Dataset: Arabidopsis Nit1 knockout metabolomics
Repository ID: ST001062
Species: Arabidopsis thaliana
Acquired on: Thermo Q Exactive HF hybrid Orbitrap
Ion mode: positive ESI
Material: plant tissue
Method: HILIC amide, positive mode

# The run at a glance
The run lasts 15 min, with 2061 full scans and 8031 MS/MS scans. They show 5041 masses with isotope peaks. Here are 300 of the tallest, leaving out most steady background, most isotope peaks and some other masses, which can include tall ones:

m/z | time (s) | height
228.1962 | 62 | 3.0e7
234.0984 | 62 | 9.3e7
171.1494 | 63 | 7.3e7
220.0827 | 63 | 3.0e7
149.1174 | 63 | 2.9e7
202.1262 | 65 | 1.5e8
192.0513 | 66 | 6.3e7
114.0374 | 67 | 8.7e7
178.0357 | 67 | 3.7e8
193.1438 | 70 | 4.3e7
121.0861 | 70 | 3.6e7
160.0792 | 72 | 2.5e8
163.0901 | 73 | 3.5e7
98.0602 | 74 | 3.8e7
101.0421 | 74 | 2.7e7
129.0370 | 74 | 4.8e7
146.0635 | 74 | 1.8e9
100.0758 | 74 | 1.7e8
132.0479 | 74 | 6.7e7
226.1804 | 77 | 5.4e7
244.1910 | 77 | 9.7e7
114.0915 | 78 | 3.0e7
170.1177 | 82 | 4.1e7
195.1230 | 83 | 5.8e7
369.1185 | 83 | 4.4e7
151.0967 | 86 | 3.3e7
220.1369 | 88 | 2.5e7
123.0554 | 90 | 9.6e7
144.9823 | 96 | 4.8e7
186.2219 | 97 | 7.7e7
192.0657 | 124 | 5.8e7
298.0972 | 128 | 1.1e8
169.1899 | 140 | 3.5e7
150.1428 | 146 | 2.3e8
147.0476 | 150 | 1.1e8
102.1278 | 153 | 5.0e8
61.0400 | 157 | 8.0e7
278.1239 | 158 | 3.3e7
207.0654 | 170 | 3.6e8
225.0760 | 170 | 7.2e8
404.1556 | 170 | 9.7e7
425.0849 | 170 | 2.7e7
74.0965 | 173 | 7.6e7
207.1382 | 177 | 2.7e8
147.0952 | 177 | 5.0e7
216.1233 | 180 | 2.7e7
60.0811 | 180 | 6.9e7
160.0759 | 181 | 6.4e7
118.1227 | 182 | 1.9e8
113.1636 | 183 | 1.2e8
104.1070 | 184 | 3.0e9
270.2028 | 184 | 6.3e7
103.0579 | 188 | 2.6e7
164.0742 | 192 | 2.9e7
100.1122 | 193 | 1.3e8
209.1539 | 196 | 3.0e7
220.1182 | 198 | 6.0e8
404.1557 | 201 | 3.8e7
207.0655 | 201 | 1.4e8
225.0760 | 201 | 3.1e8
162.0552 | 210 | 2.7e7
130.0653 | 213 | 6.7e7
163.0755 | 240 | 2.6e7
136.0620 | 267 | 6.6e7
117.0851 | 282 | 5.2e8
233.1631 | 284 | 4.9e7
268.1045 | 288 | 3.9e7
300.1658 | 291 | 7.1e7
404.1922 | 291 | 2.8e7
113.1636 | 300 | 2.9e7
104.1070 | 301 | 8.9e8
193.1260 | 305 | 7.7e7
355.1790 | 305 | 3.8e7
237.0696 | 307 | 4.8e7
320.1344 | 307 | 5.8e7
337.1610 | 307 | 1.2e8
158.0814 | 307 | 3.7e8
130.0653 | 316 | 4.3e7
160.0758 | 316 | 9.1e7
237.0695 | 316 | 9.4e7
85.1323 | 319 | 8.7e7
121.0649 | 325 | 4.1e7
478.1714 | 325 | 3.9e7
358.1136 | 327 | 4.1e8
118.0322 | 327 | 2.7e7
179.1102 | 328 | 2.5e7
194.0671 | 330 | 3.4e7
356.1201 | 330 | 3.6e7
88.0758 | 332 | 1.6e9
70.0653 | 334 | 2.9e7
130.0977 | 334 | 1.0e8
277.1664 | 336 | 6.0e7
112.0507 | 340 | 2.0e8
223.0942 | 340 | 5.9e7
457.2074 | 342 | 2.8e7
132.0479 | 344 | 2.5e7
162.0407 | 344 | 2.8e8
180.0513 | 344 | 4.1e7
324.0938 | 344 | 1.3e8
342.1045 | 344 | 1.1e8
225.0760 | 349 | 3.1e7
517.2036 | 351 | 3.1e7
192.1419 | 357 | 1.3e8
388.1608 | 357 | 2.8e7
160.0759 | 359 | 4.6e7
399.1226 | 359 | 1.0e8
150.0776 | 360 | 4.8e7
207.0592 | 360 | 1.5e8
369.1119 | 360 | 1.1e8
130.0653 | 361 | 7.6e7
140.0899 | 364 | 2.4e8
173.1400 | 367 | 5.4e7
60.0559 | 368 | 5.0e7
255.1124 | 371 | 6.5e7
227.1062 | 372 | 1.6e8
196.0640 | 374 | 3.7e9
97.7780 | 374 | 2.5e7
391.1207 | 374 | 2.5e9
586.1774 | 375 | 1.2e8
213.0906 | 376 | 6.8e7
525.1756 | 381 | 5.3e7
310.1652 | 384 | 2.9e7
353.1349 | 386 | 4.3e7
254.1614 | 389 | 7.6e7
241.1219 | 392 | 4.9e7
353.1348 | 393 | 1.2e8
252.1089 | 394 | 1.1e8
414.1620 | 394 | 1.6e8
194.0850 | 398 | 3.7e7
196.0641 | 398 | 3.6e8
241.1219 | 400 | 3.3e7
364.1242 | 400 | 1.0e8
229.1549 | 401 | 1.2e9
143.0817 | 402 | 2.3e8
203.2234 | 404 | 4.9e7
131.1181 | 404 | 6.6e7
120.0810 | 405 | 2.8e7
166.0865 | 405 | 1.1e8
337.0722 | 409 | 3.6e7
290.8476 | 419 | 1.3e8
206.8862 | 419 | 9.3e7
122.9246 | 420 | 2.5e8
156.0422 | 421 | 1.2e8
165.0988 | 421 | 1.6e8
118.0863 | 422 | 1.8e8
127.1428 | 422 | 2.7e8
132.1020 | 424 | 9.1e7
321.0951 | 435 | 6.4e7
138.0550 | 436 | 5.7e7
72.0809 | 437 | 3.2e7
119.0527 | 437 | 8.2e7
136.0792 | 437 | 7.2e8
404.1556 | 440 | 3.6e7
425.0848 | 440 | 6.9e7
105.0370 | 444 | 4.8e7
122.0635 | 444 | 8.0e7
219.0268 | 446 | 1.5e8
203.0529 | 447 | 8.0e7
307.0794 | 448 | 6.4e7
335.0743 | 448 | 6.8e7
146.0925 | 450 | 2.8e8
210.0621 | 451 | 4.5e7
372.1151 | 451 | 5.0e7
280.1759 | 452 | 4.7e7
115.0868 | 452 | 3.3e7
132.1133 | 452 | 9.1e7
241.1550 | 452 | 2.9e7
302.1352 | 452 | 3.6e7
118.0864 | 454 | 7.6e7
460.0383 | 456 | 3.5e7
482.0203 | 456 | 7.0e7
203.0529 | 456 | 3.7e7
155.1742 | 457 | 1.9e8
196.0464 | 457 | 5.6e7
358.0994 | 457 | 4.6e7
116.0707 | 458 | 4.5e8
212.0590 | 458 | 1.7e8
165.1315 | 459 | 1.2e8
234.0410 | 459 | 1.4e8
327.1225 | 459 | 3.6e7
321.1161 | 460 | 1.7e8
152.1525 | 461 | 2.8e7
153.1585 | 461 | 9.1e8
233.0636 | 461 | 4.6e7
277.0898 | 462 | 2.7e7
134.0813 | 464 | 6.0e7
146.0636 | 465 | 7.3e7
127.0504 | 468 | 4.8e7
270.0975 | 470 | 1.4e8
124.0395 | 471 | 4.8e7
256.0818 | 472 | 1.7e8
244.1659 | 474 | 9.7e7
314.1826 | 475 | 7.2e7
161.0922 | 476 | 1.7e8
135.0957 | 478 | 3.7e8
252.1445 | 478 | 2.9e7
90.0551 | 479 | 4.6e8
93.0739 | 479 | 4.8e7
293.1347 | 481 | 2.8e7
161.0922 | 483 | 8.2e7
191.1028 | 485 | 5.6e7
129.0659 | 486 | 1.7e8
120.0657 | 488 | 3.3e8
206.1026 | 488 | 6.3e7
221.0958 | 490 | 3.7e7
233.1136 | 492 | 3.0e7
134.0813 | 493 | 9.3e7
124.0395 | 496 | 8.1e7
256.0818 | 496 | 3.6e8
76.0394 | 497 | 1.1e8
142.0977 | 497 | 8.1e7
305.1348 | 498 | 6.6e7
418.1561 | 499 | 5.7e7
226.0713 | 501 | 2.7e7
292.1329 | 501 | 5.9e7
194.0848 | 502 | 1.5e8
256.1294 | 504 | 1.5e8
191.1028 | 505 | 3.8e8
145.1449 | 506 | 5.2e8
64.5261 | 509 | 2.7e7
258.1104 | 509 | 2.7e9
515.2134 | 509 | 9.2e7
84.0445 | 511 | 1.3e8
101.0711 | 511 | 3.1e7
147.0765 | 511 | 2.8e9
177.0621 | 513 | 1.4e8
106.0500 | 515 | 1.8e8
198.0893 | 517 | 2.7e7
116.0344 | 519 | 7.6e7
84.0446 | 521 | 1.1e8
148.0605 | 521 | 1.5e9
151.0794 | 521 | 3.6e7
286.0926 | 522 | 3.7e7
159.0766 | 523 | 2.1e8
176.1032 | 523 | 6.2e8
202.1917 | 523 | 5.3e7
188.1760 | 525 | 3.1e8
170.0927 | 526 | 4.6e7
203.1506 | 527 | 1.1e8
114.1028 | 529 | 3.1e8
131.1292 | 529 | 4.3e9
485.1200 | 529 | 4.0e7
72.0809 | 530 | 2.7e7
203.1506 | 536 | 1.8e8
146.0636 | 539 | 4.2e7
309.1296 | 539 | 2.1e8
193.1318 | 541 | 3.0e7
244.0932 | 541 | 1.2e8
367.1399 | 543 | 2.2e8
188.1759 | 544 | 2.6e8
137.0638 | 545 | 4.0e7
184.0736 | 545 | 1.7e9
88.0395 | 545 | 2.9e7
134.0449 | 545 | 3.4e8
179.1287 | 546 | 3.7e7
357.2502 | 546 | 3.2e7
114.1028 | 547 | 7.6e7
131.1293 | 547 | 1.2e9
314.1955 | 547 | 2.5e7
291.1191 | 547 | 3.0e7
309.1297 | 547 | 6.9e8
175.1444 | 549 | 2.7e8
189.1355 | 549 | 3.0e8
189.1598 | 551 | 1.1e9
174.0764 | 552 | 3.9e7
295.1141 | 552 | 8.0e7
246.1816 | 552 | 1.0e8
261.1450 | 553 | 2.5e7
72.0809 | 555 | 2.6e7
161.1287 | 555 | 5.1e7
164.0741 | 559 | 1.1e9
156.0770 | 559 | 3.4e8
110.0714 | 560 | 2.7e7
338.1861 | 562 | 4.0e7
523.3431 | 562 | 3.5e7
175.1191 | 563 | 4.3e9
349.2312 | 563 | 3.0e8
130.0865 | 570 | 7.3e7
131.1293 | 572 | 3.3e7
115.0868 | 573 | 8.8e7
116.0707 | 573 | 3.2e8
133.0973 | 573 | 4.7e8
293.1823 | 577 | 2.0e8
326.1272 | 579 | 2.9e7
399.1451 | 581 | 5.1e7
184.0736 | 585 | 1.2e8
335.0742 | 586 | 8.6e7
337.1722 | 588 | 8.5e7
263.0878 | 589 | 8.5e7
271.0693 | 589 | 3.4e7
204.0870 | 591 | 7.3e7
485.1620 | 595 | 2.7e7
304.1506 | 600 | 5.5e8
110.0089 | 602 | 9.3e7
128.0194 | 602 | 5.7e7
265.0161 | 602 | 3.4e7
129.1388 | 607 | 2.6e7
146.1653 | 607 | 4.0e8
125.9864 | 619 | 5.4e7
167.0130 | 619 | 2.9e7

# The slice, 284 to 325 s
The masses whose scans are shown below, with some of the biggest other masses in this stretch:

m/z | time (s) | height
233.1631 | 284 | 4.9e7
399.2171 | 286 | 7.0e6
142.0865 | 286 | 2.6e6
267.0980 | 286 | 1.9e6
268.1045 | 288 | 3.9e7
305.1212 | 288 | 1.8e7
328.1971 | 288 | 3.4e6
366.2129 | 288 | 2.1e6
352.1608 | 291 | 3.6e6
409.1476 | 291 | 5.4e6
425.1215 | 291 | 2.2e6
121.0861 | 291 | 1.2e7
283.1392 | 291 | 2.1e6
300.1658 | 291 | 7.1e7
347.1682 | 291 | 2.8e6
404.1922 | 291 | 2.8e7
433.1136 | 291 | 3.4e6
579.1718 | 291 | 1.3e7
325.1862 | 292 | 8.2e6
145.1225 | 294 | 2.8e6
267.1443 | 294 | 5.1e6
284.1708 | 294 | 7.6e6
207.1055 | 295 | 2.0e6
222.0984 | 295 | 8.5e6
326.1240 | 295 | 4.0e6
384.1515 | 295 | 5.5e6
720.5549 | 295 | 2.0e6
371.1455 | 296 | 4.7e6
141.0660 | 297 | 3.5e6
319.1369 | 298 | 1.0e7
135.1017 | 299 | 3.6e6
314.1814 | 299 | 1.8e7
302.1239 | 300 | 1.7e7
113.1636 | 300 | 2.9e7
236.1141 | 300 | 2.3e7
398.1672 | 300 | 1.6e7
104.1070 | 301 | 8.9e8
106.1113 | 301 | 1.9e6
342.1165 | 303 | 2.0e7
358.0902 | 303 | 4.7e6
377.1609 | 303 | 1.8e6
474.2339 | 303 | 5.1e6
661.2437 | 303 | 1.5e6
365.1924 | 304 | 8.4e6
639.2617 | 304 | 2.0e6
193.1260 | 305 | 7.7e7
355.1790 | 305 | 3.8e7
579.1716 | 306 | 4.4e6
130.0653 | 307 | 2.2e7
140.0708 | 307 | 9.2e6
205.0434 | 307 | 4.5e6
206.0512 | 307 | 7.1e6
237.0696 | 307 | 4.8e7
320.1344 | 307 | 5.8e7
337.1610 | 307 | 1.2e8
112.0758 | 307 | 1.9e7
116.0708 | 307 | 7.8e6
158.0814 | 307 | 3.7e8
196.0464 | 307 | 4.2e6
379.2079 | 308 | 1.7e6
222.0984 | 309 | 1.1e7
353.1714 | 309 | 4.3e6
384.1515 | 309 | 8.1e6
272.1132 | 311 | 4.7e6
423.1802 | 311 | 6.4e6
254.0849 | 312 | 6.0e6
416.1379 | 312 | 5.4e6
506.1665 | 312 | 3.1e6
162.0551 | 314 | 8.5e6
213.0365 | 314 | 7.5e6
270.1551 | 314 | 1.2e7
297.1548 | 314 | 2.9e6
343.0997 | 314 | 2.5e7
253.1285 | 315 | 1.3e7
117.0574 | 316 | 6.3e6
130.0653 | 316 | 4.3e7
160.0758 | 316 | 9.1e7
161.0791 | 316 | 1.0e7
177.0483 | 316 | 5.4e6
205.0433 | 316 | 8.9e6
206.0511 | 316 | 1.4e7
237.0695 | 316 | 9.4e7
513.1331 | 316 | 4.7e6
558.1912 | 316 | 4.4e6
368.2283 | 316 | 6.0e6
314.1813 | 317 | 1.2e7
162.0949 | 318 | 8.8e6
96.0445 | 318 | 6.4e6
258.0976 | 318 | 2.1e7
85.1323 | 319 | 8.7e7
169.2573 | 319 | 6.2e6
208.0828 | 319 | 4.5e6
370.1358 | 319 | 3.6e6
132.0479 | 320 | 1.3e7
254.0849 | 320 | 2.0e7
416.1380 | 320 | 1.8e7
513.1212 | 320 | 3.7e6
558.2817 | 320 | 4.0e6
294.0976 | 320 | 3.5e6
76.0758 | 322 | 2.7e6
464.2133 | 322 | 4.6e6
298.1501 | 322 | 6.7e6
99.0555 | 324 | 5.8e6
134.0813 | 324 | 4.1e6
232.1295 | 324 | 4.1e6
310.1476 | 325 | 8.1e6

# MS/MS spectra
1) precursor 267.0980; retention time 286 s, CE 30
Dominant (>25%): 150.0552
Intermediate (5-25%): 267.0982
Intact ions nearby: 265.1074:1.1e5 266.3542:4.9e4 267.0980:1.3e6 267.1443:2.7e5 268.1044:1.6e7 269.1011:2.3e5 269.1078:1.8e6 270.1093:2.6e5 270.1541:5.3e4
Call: Likely formula C12H14N2O5 ([M+H]+, ion C12H15N2O5+). Estimated probability 0.98.
Annotated peaks:
m/z 267.0982 C12H15N2O5+ precursor
m/z 150.0552 C8H8NO2+ (loss of C4H7NO3)
Chance of each structure for C12H14N2O5 [M+H]+:
16% O=C(O)CCC(=O)NC(Cc1ccncc1)C(=O)O (in silico)
84% not listed

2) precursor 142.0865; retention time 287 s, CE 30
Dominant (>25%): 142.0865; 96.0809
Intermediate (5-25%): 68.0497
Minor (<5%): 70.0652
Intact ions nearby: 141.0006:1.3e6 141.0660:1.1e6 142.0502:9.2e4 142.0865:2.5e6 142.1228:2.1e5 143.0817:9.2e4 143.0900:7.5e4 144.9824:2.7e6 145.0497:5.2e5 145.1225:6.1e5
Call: Ion formula C7H12NO2+; adduct and structure open. Estimated probability 1.00. Class: Carboxylic acids and derivatives.
Annotated peaks:
m/z 142.0865 C7H12NO2+ precursor
m/z 96.0809 C6H10N+ (loss of CH2O2)
m/z 70.0652 C4H8N+ (loss of C3H4O2)
m/z 68.0497 C4H6N+ (loss of C3H6O2)

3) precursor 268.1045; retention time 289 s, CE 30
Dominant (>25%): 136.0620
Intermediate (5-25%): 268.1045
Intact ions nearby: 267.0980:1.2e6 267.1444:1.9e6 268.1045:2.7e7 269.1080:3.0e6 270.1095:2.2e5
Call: Adenosine, Nc1ncnc2c1ncn2C1OC(CO)C(O)C1O; C10H13N5O4, [M+H]+. No standard was run. Estimated probability 0.90. Class: Purine nucleosides.
Annotated peaks:
m/z 268.1045 C10H14N5O4+ precursor
m/z 136.0620 C5H6N5+ protonated adenine
Chance of each structure for C10H13N5O4 [M+H]+:
90% Adenosine, Nc1ncnc2c1ncn2C1OC(CO)C(O)C1O
10% not listed

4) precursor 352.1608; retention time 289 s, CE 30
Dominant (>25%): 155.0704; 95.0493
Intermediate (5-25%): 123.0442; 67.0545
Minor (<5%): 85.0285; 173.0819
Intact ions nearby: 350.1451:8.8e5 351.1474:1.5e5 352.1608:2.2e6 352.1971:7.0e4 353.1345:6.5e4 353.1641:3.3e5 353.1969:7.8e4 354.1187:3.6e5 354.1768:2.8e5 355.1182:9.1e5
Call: Ion formula C14H26NO9+; adduct and structure open. Estimated probability 1.00.
Annotated peaks:
m/z 173.0819 C8H13O4+ (loss of C6H13NO5)
m/z 155.0704 C8H11O3+ (loss of C6H15NO6)
m/z 123.0442 C7H7O2+
m/z 95.0493 C6H7O+
m/z 85.0285 C4H5O2+
m/z 67.0545 C5H7+

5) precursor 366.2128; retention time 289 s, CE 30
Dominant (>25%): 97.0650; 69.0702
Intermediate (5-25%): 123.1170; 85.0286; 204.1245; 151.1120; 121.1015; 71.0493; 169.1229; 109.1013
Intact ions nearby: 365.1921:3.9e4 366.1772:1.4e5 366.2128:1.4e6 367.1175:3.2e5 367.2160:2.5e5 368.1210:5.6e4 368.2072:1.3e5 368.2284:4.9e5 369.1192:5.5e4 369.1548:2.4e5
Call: Likely formula C16H28O8 ([M+NH4]+, ion C16H32NO8+). Estimated probability 0.97.
Annotated peaks:
m/z 169.1229 C10H17O2+ (loss of C6H15NO6)
m/z 151.1120 C10H15O+
m/z 123.1170 C9H15+
m/z 121.1015 C9H13+
m/z 109.1013 C8H13+
m/z 97.0650 C6H9O+
m/z 85.0286 C4H5O2+
m/z 71.0493 C4H7O+
m/z 69.0702 C5H9+

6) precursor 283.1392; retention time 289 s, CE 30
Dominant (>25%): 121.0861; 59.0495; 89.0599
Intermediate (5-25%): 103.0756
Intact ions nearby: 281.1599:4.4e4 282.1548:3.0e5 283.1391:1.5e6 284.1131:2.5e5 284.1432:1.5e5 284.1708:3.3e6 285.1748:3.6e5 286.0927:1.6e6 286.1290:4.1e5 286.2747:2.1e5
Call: Likely formula C11H22O8 ([M+H]+, ion C11H23O8+). Estimated probability 0.99.
Annotated peaks:
m/z 121.0861 C5H13O3+ (loss of C6H10O5)
m/z 103.0756 C5H11O2+ (loss of C6H12O6)
m/z 89.0599 C4H9O2+ (loss of C7H14O6)
m/z 59.0495 C3H7O+

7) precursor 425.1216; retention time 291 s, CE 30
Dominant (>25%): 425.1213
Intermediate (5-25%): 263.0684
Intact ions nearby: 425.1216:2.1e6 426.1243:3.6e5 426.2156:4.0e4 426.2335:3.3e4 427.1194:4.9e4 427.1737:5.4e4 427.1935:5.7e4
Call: Likely formula C18H26O9 ([M+K]+, ion C18H26KO9+). This ion alone may not settle the call. Estimated probability 0.93.
Annotated peaks:
m/z 425.1213 C18H26KO9+ precursor
m/z 263.0684 C12H16KO4+ (loss of C6H10O5)

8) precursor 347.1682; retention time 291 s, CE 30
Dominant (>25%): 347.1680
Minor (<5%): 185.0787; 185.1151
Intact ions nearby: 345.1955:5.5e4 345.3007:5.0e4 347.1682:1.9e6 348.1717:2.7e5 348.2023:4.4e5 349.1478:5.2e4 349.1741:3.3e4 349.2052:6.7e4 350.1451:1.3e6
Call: Best ion formula, uncertain: C14H28NaO8+. Estimated probability 0.89.
Annotated peaks:
m/z 347.1680 C14H28NaO8+ precursor
m/z 185.1151 C8H18NaO3+ (loss of C6H10O5)
m/z 185.0787 C7H14NaO4+ (loss of C7H14O4)

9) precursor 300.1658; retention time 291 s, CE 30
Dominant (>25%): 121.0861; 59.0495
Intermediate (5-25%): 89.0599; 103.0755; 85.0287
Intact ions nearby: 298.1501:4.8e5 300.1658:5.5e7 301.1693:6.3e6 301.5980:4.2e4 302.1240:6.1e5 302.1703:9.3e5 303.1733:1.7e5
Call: Appears at about the same time as scan 6, and the two masses fit one molecule, C11H22O8, as [M+H]+ there and [M+NH4]+ here. That would make the ion C11H26NO8+.
Annotated peaks:
m/z 121.0861 C5H13O3+ (loss of C6H13NO5)
m/z 103.0755 C5H11O2+ (loss of C6H15NO6)
m/z 89.0599 C4H9O2+
m/z 85.0287 C4H5O2+
m/z 59.0495 C3H7O+

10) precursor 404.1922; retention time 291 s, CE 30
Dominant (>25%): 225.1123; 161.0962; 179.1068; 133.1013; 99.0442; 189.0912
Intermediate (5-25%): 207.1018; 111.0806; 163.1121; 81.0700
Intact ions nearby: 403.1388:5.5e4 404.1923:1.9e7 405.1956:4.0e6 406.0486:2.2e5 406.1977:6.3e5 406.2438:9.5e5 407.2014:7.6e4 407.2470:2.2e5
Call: Comes out with scan 7, and together they fit one molecule, C18H26O9, as [M+K]+ there and [M+NH4]+ here. The ion is then C18H30NO9+.
Annotated peaks:
m/z 225.1123 C12H17O4+ (loss of C6H13NO5)
m/z 207.1018 C12H15O3+ (loss of C6H15NO6)
m/z 189.0912 C12H13O2+
m/z 179.1068 C11H15O2+
m/z 163.1121 C11H15O+
m/z 161.0962 C11H13O+
m/z 133.1013 C10H13+
m/z 111.0806 C7H11O+
m/z 99.0442 C5H7O2+
m/z 81.0700 C6H9+

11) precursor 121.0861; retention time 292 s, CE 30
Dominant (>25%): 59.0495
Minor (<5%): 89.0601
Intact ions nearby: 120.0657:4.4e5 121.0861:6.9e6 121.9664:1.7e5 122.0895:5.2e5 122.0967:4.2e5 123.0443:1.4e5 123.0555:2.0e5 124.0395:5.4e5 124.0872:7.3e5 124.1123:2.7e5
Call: Tentatively 2-(2-Methoxyethoxy)ethanol, COCCOCCO (C5H12O3, [M+H]+). Estimated probability 0.54.
Annotated peaks:
m/z 89.0601 C4H9O2+ (loss of CH4O)
m/z 59.0495 C3H7O+ (loss of C2H6O2)
Chance of each structure for C5H12O3 [M+H]+:
54% 2-(2-Methoxyethoxy)ethanol, COCCOCCO
3% 3-hydroperoxy-3-methylbutan-2-ol, CC(O)C(C)(C)OO
43% not listed

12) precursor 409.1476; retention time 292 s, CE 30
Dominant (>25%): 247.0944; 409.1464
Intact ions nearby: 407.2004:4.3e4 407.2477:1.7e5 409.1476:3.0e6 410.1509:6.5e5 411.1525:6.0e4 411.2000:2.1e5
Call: Appears at about the same time as scan 7, and the two masses fit one molecule, C18H26O9, as [M+K]+ there and [M+Na]+ here. So this ion is probably C18H26NaO9+.
Annotated peaks:
m/z 409.1464 C18H26NaO9+ precursor
m/z 247.0944 C12H16NaO4+ (loss of C6H10O5)

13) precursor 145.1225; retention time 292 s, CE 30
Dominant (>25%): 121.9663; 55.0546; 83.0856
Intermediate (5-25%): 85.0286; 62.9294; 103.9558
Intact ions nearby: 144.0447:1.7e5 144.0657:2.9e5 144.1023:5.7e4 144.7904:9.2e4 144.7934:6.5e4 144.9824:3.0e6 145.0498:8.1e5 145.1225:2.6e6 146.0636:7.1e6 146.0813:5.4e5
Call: Best ion formula, uncertain: C8H17O2+. Much of the strong signal is not assigned to this ion. The spectrum may be mixed.

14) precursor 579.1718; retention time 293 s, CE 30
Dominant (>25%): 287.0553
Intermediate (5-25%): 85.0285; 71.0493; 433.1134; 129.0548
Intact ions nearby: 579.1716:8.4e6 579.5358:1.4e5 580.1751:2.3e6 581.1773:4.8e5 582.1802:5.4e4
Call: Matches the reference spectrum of Kaempferitrin. Formula C27H30O14, ion [M+H]+, structure CC1OC(Oc2cc(O)c3c(=O)c(OC4OC(C)C(O)C(O)C4O)c(-c4ccc(O)cc4)oc3c2)C(O)C(O)C1O. Stereochemistry is not determined. Class: Flavonoids.
Annotated peaks:
m/z 433.1134 C21H21O10+ (loss of C6H10O4)
m/z 287.0553 C15H11O6+
m/z 129.0548 C6H9O3+
m/z 85.0285 C4H5O2+
m/z 71.0493 C4H7O+

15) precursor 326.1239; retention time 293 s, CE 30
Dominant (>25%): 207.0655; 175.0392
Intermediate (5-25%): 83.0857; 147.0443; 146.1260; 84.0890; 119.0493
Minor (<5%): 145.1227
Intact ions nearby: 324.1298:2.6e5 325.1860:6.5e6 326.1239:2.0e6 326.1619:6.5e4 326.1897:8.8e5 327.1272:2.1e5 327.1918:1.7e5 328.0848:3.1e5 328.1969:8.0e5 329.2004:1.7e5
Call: Ion formula C15H20NO7+; adduct and structure open. Estimated probability 1.00.
Annotated peaks:
m/z 207.0655 C11H11O4+ (loss of C4H9NO3)
m/z 175.0392 C10H7O3+ (loss of C5H13NO4)
m/z 147.0443 C9H7O2+ (loss of C6H13NO5)
m/z 119.0493 C8H7O+
m/z 83.0857 C6H11+

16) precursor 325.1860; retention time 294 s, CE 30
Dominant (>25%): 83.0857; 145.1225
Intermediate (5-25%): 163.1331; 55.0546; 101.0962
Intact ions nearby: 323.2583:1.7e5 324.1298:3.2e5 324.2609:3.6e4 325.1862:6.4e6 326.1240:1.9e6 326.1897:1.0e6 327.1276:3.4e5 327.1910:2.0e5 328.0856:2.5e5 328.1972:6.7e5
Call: Likely formula C14H28O8 ([M+H]+, ion C14H29O8+). Estimated probability 0.90.
Annotated peaks:
m/z 163.1331 C8H19O3+ (loss of C6H10O5)
m/z 145.1225 C8H17O2+ (loss of C6H12O6)
m/z 101.0962 C6H13O+
m/z 83.0857 C6H11+
m/z 55.0546 C4H7+

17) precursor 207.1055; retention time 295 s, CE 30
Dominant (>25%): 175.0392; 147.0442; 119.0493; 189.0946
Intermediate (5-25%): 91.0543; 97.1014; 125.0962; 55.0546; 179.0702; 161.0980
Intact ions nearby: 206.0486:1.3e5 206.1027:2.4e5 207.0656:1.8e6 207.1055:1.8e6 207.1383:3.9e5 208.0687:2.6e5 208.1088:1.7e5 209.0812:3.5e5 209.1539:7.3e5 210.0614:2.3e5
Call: Likely formula C9H18O3S ([M+H]+, ion C9H19O3S+). Much of the strong signal is not assigned to this ion. The spectrum may be mixed.

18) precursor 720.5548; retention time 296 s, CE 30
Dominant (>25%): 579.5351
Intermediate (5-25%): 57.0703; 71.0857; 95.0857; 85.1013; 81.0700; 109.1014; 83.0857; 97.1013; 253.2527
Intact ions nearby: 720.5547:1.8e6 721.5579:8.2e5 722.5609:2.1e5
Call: Fragments are those of a phosphatidylethanolamine. Mass fits PE 34:0, C39H78NO8P, as [M+H]+.
Annotated peaks:
m/z 579.5351 C37H71O4+ (loss of C2H8NO4P)
m/z 253.2527 C17H33O+
m/z 109.1014 C8H13+
m/z 97.1013 C7H13+
m/z 95.0857 C7H11+
m/z 85.1013 C6H13+
m/z 83.0857 C6H11+
m/z 81.0700 C6H9+
m/z 71.0857 C5H11+
m/z 57.0703 C4H9+

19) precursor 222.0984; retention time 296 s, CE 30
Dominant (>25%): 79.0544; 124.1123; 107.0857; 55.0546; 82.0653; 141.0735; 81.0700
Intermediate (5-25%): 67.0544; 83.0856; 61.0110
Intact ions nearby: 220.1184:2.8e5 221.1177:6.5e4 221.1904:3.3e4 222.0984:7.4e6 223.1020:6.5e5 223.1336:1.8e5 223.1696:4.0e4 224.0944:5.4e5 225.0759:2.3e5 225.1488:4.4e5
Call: Best ion formula, uncertain: C9H20NOS2+. Estimated probability 0.59.
Annotated peaks:
m/z 141.0735 C8H13S+
m/z 124.1123 C8H14N+
m/z 107.0857 C8H11+
m/z 83.0856 C6H11+ (loss of C3H9NOS2)
m/z 82.0653 C5H8N+
m/z 81.0700 C6H9+
m/z 79.0544 C6H7+
m/z 67.0544 C5H7+
m/z 61.0110 C2H5S+ (loss of C7H15NOS)
m/z 55.0546 C4H7+ (loss of C5H13NOS2)
Chance of each structure for C9H19NOS2 [M+H]+:
12% N-hydroxy-8-methylsulfanyloctanethioamide, CSCCCCCCCC(S)=NO (in silico)
88% not listed

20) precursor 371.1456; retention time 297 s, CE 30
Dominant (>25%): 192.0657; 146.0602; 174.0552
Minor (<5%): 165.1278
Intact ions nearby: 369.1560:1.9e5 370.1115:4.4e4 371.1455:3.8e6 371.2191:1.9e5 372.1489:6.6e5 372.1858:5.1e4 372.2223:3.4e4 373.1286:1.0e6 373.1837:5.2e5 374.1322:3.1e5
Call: Likely formula C16H19NO8 ([M+NH4]+, ion C16H23N2O8+). Estimated probability 0.99.
Annotated peaks:
m/z 192.0657 C10H10NO3+ (loss of C6H13NO5)
m/z 174.0552 C10H8NO2+ (loss of C6H15NO6)
m/z 165.1278 C11H17O+
m/z 146.0602 C9H8NO+
Chance of each structure for C16H19NO8 [M+NH4]+:
35% 2-oxindole-3-acetyl-glucose, O=C(CC1C(=O)Nc2ccccc21)OC1OC(CO)C(O)C(O)C1O
3% O=C(O)Cc1cn(OC2OC(CO)C(O)C(O)C2O)c2ccccc12
3% O=C(O)CC1C(=O)N(C2OC(CO)C(O)C(O)C2O)c2ccccc21
59% not listed

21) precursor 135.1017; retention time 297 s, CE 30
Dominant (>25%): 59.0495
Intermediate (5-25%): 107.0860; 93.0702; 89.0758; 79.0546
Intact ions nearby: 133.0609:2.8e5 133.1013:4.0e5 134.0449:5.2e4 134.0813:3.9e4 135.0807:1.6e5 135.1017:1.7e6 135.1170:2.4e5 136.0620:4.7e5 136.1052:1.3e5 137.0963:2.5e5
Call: Likely formula C6H14O3 ([M+H]+, ion C6H15O3+). Estimated probability 0.99. Class: Organooxygen compounds.
Annotated peaks:
m/z 59.0495 C3H7O+ (loss of C3H8O2)

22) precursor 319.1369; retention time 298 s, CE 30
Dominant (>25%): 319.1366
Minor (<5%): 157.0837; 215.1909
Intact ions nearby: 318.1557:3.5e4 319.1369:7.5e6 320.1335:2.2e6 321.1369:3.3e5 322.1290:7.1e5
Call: Likely formula C12H24O8 ([M+Na]+, ion C12H24NaO8+). Estimated probability 0.92. Class: Organooxygen compounds. This ion alone may not settle the call.
Annotated peaks:
m/z 319.1366 C12H24NaO8+ precursor
m/z 157.0837 C6H14NaO3+ (loss of C6H10O5)

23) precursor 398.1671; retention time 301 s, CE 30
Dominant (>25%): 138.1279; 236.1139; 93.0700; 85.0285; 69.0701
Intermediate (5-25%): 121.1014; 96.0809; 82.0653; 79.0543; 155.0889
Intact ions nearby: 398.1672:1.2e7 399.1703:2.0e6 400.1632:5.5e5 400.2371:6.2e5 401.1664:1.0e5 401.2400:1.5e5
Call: [M+H]+ of C16H31NO6S2; a weak lead is 8-methylthiooctylglucosinolate, CSCCCCCCCCC(=NO)SC1OC(CO)C(O)C(O)C1O or something close to it. Estimated probability 0.63. Class: Organooxygen compounds.
Annotated peaks:
m/z 236.1139 C10H22NOS2+ (loss of C6H10O5)
m/z 155.0889 C9H15S+
m/z 138.1279 C9H16N+
m/z 121.1014 C9H13+
m/z 96.0809 C6H10N+
m/z 93.0700 C7H9+
m/z 85.0285 C4H5O2+
m/z 82.0653 C5H8N+
m/z 79.0543 C6H7+
m/z 69.0701 C5H9+
Chance of each structure for C16H31NO6S2 [M+H]+:
32% 8-methylthiooctylglucosinolate, CSCCCCCCCCC(=NO)SC1OC(CO)C(O)C(O)C1O
68% not listed

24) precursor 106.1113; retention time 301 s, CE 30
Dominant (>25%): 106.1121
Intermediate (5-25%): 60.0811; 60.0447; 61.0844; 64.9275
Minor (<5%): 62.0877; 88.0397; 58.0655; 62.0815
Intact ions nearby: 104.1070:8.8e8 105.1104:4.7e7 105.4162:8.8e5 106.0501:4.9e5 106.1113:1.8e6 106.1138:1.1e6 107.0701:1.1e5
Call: By mass alone: 60.0811 C3H10N+. No confident formula. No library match.

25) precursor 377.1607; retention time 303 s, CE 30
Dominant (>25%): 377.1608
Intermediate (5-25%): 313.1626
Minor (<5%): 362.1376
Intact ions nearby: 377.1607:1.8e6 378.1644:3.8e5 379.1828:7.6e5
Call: Likely formula C15H30O7S ([M+Na]+, ion C15H30NaO7S+). This ion alone may not settle the call. Estimated probability 0.75.
Annotated peaks:
m/z 377.1608 C15H30NaO7S+ precursor
m/z 313.1626 C14H26NaO6+ (loss of CH4OS)

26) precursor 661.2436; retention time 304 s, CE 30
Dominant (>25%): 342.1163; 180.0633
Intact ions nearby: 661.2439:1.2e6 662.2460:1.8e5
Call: Likely formula C13H21NO8 ([2M+Na]+, ion C26H42N2NaO16+). Estimated probability 0.83. Class: Carboxylic acids and derivatives. This ion alone may not settle the call.
Annotated peaks:
m/z 342.1163 C13H21NNaO8+
m/z 180.0633 C7H11NNaO3+

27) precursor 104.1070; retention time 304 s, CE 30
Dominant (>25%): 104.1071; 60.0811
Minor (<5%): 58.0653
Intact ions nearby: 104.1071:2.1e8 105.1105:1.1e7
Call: Choline, C[N+](C)(C)CCO; C5H14NO, [M]+. No standard was run. Estimated probability 0.93. Class: Organonitrogen compounds.
Annotated peaks:
m/z 104.1071 C5H14NO+ precursor
m/z 60.0811 C3H10N+ protonated trimethylamine
m/z 58.0653 C3H8N+ dimethyliminium
Chance of each structure for C5H14NO [M]+:
93% Choline, C[N+](C)(C)CCO
7% not listed

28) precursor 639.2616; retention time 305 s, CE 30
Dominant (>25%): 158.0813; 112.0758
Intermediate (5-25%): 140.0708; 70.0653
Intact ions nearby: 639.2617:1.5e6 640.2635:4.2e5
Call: Elutes with scan 26, and the two masses fit one molecule, C13H21NO8, as [2M+Na]+ there and [2M+H]+ here. So this ion is probably C26H43N2O16+.
Annotated peaks:
m/z 158.0813 C7H12NO3+
m/z 140.0708 C7H10NO2+
m/z 112.0758 C6H10NO+
m/z 70.0653 C4H8N+

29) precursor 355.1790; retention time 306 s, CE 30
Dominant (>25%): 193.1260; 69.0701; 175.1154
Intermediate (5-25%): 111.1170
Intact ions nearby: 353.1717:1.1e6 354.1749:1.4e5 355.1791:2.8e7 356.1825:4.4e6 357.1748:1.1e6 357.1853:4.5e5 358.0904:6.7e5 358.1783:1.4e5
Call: Likely formula C15H30O7S ([M+H]+, ion C15H31O7S+). Estimated probability 0.81.
Annotated peaks:
m/z 193.1260 C9H21O2S+ (loss of C6H10O5)
m/z 175.1154 C9H19OS+ (loss of C6H12O6)
m/z 111.1170 C8H15+
m/z 69.0701 C5H9+
Chance of each structure for C15H30O7S [M+H]+:
18% C[S+]([O-])CCCCCCCCOC1OC(CO)C(O)C(O)C1O (in silico)
82% not listed

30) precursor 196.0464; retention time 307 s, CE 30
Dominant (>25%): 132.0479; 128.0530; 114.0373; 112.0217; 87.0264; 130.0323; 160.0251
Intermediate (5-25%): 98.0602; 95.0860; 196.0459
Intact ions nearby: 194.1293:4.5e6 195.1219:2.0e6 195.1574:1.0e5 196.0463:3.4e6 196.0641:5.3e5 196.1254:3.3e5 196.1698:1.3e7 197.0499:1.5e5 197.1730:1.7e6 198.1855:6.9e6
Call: Best ion formula, uncertain: C6H14NO2S2+. Estimated probability 0.51. The spectrum may be mixed.
Annotated peaks:
m/z 196.0459 C6H14NO2S2+ precursor
m/z 160.0251 C6H10NS2+ (loss of 2 H2O)
m/z 132.0479 C5H10NOS+ (loss of CH4OS)
m/z 130.0323 C5H8NOS+
m/z 128.0530 C6H10NS+
m/z 114.0373 C5H8NS+
m/z 112.0217 C5H6NS+
m/z 98.0602 C5H8NO+
m/z 87.0264 C4H7S+ (loss of C2H7NO2S)

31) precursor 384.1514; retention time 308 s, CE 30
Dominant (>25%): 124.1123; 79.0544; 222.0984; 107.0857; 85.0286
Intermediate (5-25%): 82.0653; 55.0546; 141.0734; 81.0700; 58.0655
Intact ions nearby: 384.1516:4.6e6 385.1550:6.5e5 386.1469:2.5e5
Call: Tentatively CSCCCCCCCC(=NO)SC1OC(CO)C(O)C(O)C1O (C15H29NO6S2, [M+H]+). Estimated probability 0.50.
Annotated peaks:
m/z 222.0984 C9H20NOS2+ (loss of C6H10O5)
m/z 141.0734 C8H13S+
m/z 124.1123 C8H14N+
m/z 107.0857 C8H11+
m/z 85.0286 C4H5O2+
m/z 82.0653 C5H8N+
m/z 81.0700 C6H9+
m/z 79.0544 C6H7+
m/z 58.0655 C3H8N+
m/z 55.0546 C4H7+
Chance of each structure for C15H29NO6S2 [M+H]+:
50% CSCCCCCCCC(=NO)SC1OC(CO)C(O)C(O)C1O
50% not listed

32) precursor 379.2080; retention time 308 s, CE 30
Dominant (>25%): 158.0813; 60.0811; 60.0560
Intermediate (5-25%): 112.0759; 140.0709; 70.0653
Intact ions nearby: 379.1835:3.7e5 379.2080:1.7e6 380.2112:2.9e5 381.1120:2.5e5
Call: Best ion formula, uncertain: C16H31N2O8+. Estimated probability 0.78. Class: Carboxylic acids and derivatives.
Annotated peaks:
m/z 158.0813 C7H12NO3+
m/z 140.0709 C7H10NO2+
m/z 112.0759 C6H10NO+
m/z 70.0653 C4H8N+
m/z 60.0811 C3H10N+

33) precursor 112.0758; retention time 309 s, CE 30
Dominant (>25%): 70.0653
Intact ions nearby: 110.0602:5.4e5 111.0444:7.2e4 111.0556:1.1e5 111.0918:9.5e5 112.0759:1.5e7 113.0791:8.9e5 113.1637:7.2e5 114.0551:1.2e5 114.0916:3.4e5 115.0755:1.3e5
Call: Ion formula C6H10NO+; adduct and structure open. A better scan would help confirm this. Estimated probability 0.95.
Annotated peaks:
m/z 70.0653 C4H8N+ (loss of C2H2O)

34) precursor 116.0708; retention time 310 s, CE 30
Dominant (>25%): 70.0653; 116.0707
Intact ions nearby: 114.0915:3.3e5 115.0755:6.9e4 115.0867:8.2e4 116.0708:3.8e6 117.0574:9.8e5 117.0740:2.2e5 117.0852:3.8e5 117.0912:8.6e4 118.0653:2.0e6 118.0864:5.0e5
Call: Likely formula C5H9NO2 ([M+H]+, ion C5H10NO2+). Estimated probability 0.73. Class: Carboxylic acids and derivatives. A better scan would help confirm this.
Annotated peaks:
m/z 116.0707 C5H10NO2+ precursor
m/z 70.0653 C4H8N+ (loss of CH2O2)
Chance of each structure for C5H9NO2 [M+H]+:
32% Proline, O=C(O)C1CCCN1
3% Allylglycine, C=CCC(N)C(=O)O
65% not listed

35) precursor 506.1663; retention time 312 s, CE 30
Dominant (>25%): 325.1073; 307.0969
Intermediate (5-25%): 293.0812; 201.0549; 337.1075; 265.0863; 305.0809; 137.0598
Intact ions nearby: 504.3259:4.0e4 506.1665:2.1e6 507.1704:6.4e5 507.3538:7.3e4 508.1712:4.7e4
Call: Ion formula C24H28NO11+; adduct and structure open. Estimated probability 0.92.
Annotated peaks:
m/z 337.1075 C20H17O5+ (loss of C4H11NO6)
m/z 325.1073 C19H17O5+ (loss of C5H11NO6)
m/z 307.0969 C19H15O4+ (loss of C5H13NO7)
m/z 293.0812 C18H13O4+
m/z 265.0863 C17H13O3+
m/z 201.0549 C12H9O3+
m/z 137.0598 C8H9O2+

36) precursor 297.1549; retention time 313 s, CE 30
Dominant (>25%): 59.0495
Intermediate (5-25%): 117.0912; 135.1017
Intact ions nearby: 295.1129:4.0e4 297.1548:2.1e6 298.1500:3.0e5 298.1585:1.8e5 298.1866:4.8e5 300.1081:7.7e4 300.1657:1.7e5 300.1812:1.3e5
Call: Likely formula C12H24O8 ([M+H]+, ion C12H25O8+). Estimated probability 0.98. Class: Organooxygen compounds.
Annotated peaks:
m/z 135.1017 C6H15O3+ (loss of C6H10O5)
m/z 117.0912 C6H13O2+ (loss of C6H12O6)
m/z 59.0495 C3H7O+

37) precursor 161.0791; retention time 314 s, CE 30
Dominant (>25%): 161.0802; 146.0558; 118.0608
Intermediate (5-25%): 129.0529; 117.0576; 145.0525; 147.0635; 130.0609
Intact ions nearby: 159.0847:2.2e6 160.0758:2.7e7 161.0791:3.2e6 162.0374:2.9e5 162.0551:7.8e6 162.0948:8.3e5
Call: Ion formula C10H10NO+; adduct and structure open. The selected precursor is its M+1 isotope peak.

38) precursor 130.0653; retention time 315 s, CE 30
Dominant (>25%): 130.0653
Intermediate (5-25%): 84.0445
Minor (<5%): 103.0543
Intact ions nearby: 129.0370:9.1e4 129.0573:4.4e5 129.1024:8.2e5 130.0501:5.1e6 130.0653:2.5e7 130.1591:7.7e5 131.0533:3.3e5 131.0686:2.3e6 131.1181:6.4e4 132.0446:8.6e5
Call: Best ion formula, uncertain: C9H8N+. May be an in-source fragment.

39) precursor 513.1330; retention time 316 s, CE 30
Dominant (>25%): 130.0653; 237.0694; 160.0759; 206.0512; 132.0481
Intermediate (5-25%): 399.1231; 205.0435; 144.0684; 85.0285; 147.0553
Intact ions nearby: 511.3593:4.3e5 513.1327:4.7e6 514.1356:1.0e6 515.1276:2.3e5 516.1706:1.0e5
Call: By mass alone: 130.0653 C9H8N+, 85.0285 C4H5O2+. Formula candidates: C25H25N2O8S+, score 0.39. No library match.

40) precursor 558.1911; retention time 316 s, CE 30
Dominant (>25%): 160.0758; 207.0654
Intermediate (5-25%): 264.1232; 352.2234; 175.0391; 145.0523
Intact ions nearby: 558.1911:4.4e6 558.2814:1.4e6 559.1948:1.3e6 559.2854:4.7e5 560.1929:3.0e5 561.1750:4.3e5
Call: Formula candidates: C27H32N3O8S+, score 0.44. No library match.

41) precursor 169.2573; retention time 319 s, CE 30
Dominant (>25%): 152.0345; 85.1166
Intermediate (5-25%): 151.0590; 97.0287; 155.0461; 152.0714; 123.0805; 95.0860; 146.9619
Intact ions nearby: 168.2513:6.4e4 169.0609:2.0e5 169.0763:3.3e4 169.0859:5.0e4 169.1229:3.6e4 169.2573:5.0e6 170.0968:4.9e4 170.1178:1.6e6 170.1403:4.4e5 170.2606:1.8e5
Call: No confident formula. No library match.

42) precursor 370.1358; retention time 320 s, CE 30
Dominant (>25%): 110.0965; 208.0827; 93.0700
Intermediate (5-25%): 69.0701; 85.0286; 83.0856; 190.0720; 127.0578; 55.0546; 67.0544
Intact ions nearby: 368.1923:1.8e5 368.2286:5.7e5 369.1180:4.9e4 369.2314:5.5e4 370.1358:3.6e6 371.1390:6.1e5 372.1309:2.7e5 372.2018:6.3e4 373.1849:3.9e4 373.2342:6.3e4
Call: Tentatively desulfoglucolesquerellin, CSCCCCCCC(=NO)SC1OC(CO)C(O)C(O)C1O (C14H27NO6S2, [M+H]+). Estimated probability 0.60. Class: Organooxygen compounds.
Annotated peaks:
m/z 208.0827 C8H18NOS2+ (loss of C6H10O5)
m/z 190.0720 C8H16NS2+ (loss of C6H12O6)
m/z 127.0578 C7H11S+
m/z 110.0965 C7H12N+
m/z 93.0700 C7H9+
m/z 85.0286 C4H5O2+
m/z 83.0856 C6H11+
m/z 69.0701 C5H9+
m/z 67.0544 C5H7+
m/z 55.0546 C4H7+
Chance of each structure for C14H27NO6S2 [M+H]+:
60% desulfoglucolesquerellin, CSCCCCCCC(=NO)SC1OC(CO)C(O)C(O)C1O
40% not listed

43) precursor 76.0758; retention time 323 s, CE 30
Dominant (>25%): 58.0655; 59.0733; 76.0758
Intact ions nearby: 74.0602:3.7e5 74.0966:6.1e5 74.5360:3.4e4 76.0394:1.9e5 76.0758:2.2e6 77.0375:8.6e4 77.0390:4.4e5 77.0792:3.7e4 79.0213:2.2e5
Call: [M+H]+ of C3H9NO, probably Trimethylamine N-oxide, C[N+](C)(C)[O-]. Estimated probability 0.90. Class: Organonitrogen compounds.
Annotated peaks:
m/z 76.0758 C3H10NO+ precursor
m/z 58.0655 C3H8N+ (loss of H2O)
Chance of each structure for C3H9NO [M+H]+:
90% Trimethylamine N-oxide, C[N+](C)(C)[O-]
10% not listed

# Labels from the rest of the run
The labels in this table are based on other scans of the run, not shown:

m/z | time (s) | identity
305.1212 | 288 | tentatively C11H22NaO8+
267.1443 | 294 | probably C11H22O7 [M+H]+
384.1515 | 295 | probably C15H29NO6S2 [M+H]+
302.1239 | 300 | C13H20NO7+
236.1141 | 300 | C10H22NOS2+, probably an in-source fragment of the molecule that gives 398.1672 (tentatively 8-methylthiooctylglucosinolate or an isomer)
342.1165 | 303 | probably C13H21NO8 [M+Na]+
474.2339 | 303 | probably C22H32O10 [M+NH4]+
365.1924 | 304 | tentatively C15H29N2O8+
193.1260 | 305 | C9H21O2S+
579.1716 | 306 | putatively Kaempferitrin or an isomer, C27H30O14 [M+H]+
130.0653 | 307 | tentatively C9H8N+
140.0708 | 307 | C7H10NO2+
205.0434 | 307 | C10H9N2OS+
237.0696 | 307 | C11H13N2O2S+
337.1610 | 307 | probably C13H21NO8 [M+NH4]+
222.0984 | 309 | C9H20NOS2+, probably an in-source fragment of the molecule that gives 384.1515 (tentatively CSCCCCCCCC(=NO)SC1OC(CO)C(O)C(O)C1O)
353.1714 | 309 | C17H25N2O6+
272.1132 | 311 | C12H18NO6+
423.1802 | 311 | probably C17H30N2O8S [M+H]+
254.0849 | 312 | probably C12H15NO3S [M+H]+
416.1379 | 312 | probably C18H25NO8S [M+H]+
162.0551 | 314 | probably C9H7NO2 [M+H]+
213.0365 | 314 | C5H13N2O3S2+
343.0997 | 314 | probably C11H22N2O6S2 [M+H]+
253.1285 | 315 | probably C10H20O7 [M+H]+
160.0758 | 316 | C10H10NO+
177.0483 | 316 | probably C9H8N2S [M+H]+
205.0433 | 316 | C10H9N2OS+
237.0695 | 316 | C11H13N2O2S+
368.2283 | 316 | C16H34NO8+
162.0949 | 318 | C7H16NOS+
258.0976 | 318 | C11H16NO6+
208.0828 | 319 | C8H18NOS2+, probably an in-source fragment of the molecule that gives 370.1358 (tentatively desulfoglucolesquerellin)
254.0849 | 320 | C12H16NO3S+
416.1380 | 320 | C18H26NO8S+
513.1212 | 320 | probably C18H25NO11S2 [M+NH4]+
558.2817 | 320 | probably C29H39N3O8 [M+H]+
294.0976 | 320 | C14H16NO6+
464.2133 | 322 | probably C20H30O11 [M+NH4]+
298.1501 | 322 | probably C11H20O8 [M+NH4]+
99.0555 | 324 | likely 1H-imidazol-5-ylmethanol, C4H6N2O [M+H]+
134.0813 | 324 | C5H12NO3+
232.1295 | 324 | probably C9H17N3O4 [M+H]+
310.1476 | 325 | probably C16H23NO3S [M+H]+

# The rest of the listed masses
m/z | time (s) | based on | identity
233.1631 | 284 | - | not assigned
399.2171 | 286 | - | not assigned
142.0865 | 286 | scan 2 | C7H12NO2+
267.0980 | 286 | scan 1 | probably C12H14N2O5 [M+H]+
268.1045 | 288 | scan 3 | Adenosine, C10H13N5O4 [M+H]+
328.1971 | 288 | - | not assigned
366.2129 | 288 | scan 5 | probably C16H28O8 [M+NH4]+
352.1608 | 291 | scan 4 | C14H26NO9+
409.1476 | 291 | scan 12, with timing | probably [M+Na]+ of the molecule that gives 404.1922 (C18H26O9)
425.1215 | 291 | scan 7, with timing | probably [M+K]+ of the molecule that gives 404.1922 (C18H26O9)
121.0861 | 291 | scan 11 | tentatively 2-(2-Methoxyethoxy)ethanol, C5H12O3 [M+H]+, usually a lab contaminant
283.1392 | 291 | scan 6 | probably C11H22O8 [M+H]+
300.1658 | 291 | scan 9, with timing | probably [M+NH4]+ of the molecule that gives 283.1392 (C11H22O8)
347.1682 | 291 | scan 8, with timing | probably [M+Na]+ of the molecule that gives 325.1862 (C14H28O8)
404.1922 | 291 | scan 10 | probably C18H26O9 [M+NH4]+
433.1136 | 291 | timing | probably an in-source fragment of the molecule that gives 579.1718 (putatively Kaempferitrin or an isomer)
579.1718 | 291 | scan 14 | putatively Kaempferitrin or an isomer, C27H30O14 [M+H]+
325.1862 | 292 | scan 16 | probably C14H28O8 [M+H]+
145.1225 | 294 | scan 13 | tentatively C8H17O2+ (the spectrum may be mixed)
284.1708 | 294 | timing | probably [M+NH4]+ of the molecule that gives 267.1443 (C11H22O7)
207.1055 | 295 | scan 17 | probably C9H18O3S [M+H]+ (the spectrum may be mixed)
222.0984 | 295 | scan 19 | tentatively C9H20NOS2+
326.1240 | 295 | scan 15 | C15H20NO7+
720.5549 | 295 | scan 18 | PE 34:0, C39H78NO8P [M+H]+
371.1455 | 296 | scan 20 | probably C16H19NO8 [M+NH4]+
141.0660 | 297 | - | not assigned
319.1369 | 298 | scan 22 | probably C12H24O8 [M+Na]+
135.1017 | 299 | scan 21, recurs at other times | probably C6H14O3 [M+H]+ (perhaps background, or a peak's tail)
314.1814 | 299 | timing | probably [M+NH4]+ of the molecule that gives 319.1369 (C12H24O8)
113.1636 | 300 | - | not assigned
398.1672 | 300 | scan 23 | tentatively 8-methylthiooctylglucosinolate or an isomer, C16H31NO6S2 [M+H]+
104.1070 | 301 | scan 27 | Choline, C5H14NO [M]+
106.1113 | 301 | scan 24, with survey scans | probably an isotope peak of 104.1070
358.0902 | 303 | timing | probably [M+K]+ of the molecule that gives 342.1165 (C13H21NO8)
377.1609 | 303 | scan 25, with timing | probably [M+Na]+ of the molecule that gives 355.1790 (C15H30O7S)
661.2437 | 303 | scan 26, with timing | probably [2M+Na]+ of the molecule that gives 342.1165 (C13H21NO8)
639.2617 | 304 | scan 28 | probably C13H21NO8 [2M+H]+
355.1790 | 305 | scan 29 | probably C15H30O7S [M+H]+
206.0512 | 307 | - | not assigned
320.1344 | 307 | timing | probably [M+H]+ of the molecule that gives 337.1610 (C13H21NO8)
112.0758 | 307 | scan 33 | probably C6H10NO+
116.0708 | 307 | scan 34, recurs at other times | probably C5H9NO2 [M+H]+ (perhaps background, or a peak's tail)
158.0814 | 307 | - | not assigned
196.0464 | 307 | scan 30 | tentatively C6H14NO2S2+ (the spectrum may be mixed)
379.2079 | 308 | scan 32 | tentatively C16H31N2O8+
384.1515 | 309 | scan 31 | tentatively CSCCCCCCCC(=NO)SC1OC(CO)C(O)C(O)C1O, C15H29NO6S2 [M+H]+
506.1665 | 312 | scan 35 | C24H28NO11+
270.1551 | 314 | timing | probably [M+NH4]+ of the molecule that gives 253.1285 (C10H20O7)
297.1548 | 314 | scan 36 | probably C12H24O8 [M+H]+
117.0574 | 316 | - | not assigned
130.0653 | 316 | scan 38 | tentatively C9H8N+
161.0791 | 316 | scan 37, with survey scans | probably an isotope peak of 160.0758
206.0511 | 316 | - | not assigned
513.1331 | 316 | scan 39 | not assigned
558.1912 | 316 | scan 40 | not assigned
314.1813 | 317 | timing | probably [M+NH4]+ of the molecule that gives 297.1548 (C12H24O8)
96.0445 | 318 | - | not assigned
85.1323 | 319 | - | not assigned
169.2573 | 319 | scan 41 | not assigned
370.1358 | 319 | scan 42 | tentatively desulfoglucolesquerellin, C14H27NO6S2 [M+H]+
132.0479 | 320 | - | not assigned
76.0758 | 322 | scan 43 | likely Trimethylamine N-oxide, C3H9NO [M+H]+

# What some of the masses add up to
- At 291 s, 2 masses probably come from one molecule, putatively Kaempferitrin or an isomer (C27H30O14): 579.1718 [M+H]+ and 433.1136 fragment.
- At 291 s, 3 masses probably come from one molecule, C18H26O9: 404.1922 [M+NH4]+, 409.1476 [M+Na]+ and 425.1215 [M+K]+.
- At 291 s, 2 masses probably come from one molecule, C11H22O8: 283.1392 [M+H]+ and 300.1658 [M+NH4]+.
- At 292 s, 2 masses probably come from one molecule, C14H28O8: 325.1862 [M+H]+ and 347.1682 [M+Na]+.
- At 294 s, 2 masses probably come from one molecule, C11H22O7: 267.1443 [M+H]+ and 284.1708 [M+NH4]+.
- At 298 s, 2 masses probably come from one molecule, C12H24O8: 319.1369 [M+Na]+ and 314.1814 [M+NH4]+.
- At 300 s, 2 masses probably come from one molecule, tentatively 8-methylthiooctylglucosinolate or an isomer (C16H31NO6S2): 398.1672 [M+H]+ and 236.1141 fragment.
- At 303 s, 3 masses probably come from one molecule, C13H21NO8: 342.1165 [M+Na]+, 358.0902 [M+K]+ and 661.2437 [2M+Na]+.
- At 305 s, 2 masses probably come from one molecule, C15H30O7S: 355.1790 [M+H]+ and 377.1609 [M+Na]+.
- At 307 s, 2 masses probably come from one molecule, C13H21NO8: 337.1610 [M+NH4]+ and 320.1344 [M+H]+.
- At 309 s, 2 masses probably come from one molecule, tentatively CSCCCCCCCC(=NO)SC1OC(CO)C(O)C(O)C1O (C15H29NO6S2): 384.1515 [M+H]+ and 222.0984 fragment.
- At 314 s, 2 masses probably come from one molecule, C12H24O8: 297.1548 [M+H]+ and 314.1813 [M+NH4]+.
- At 315 s, 2 masses probably come from one molecule, C10H20O7: 253.1285 [M+H]+ and 270.1551 [M+NH4]+.
- At 319 s, 2 masses probably come from one molecule, tentatively desulfoglucolesquerellin (C14H27NO6S2): 370.1358 [M+H]+ and 208.0828 fragment.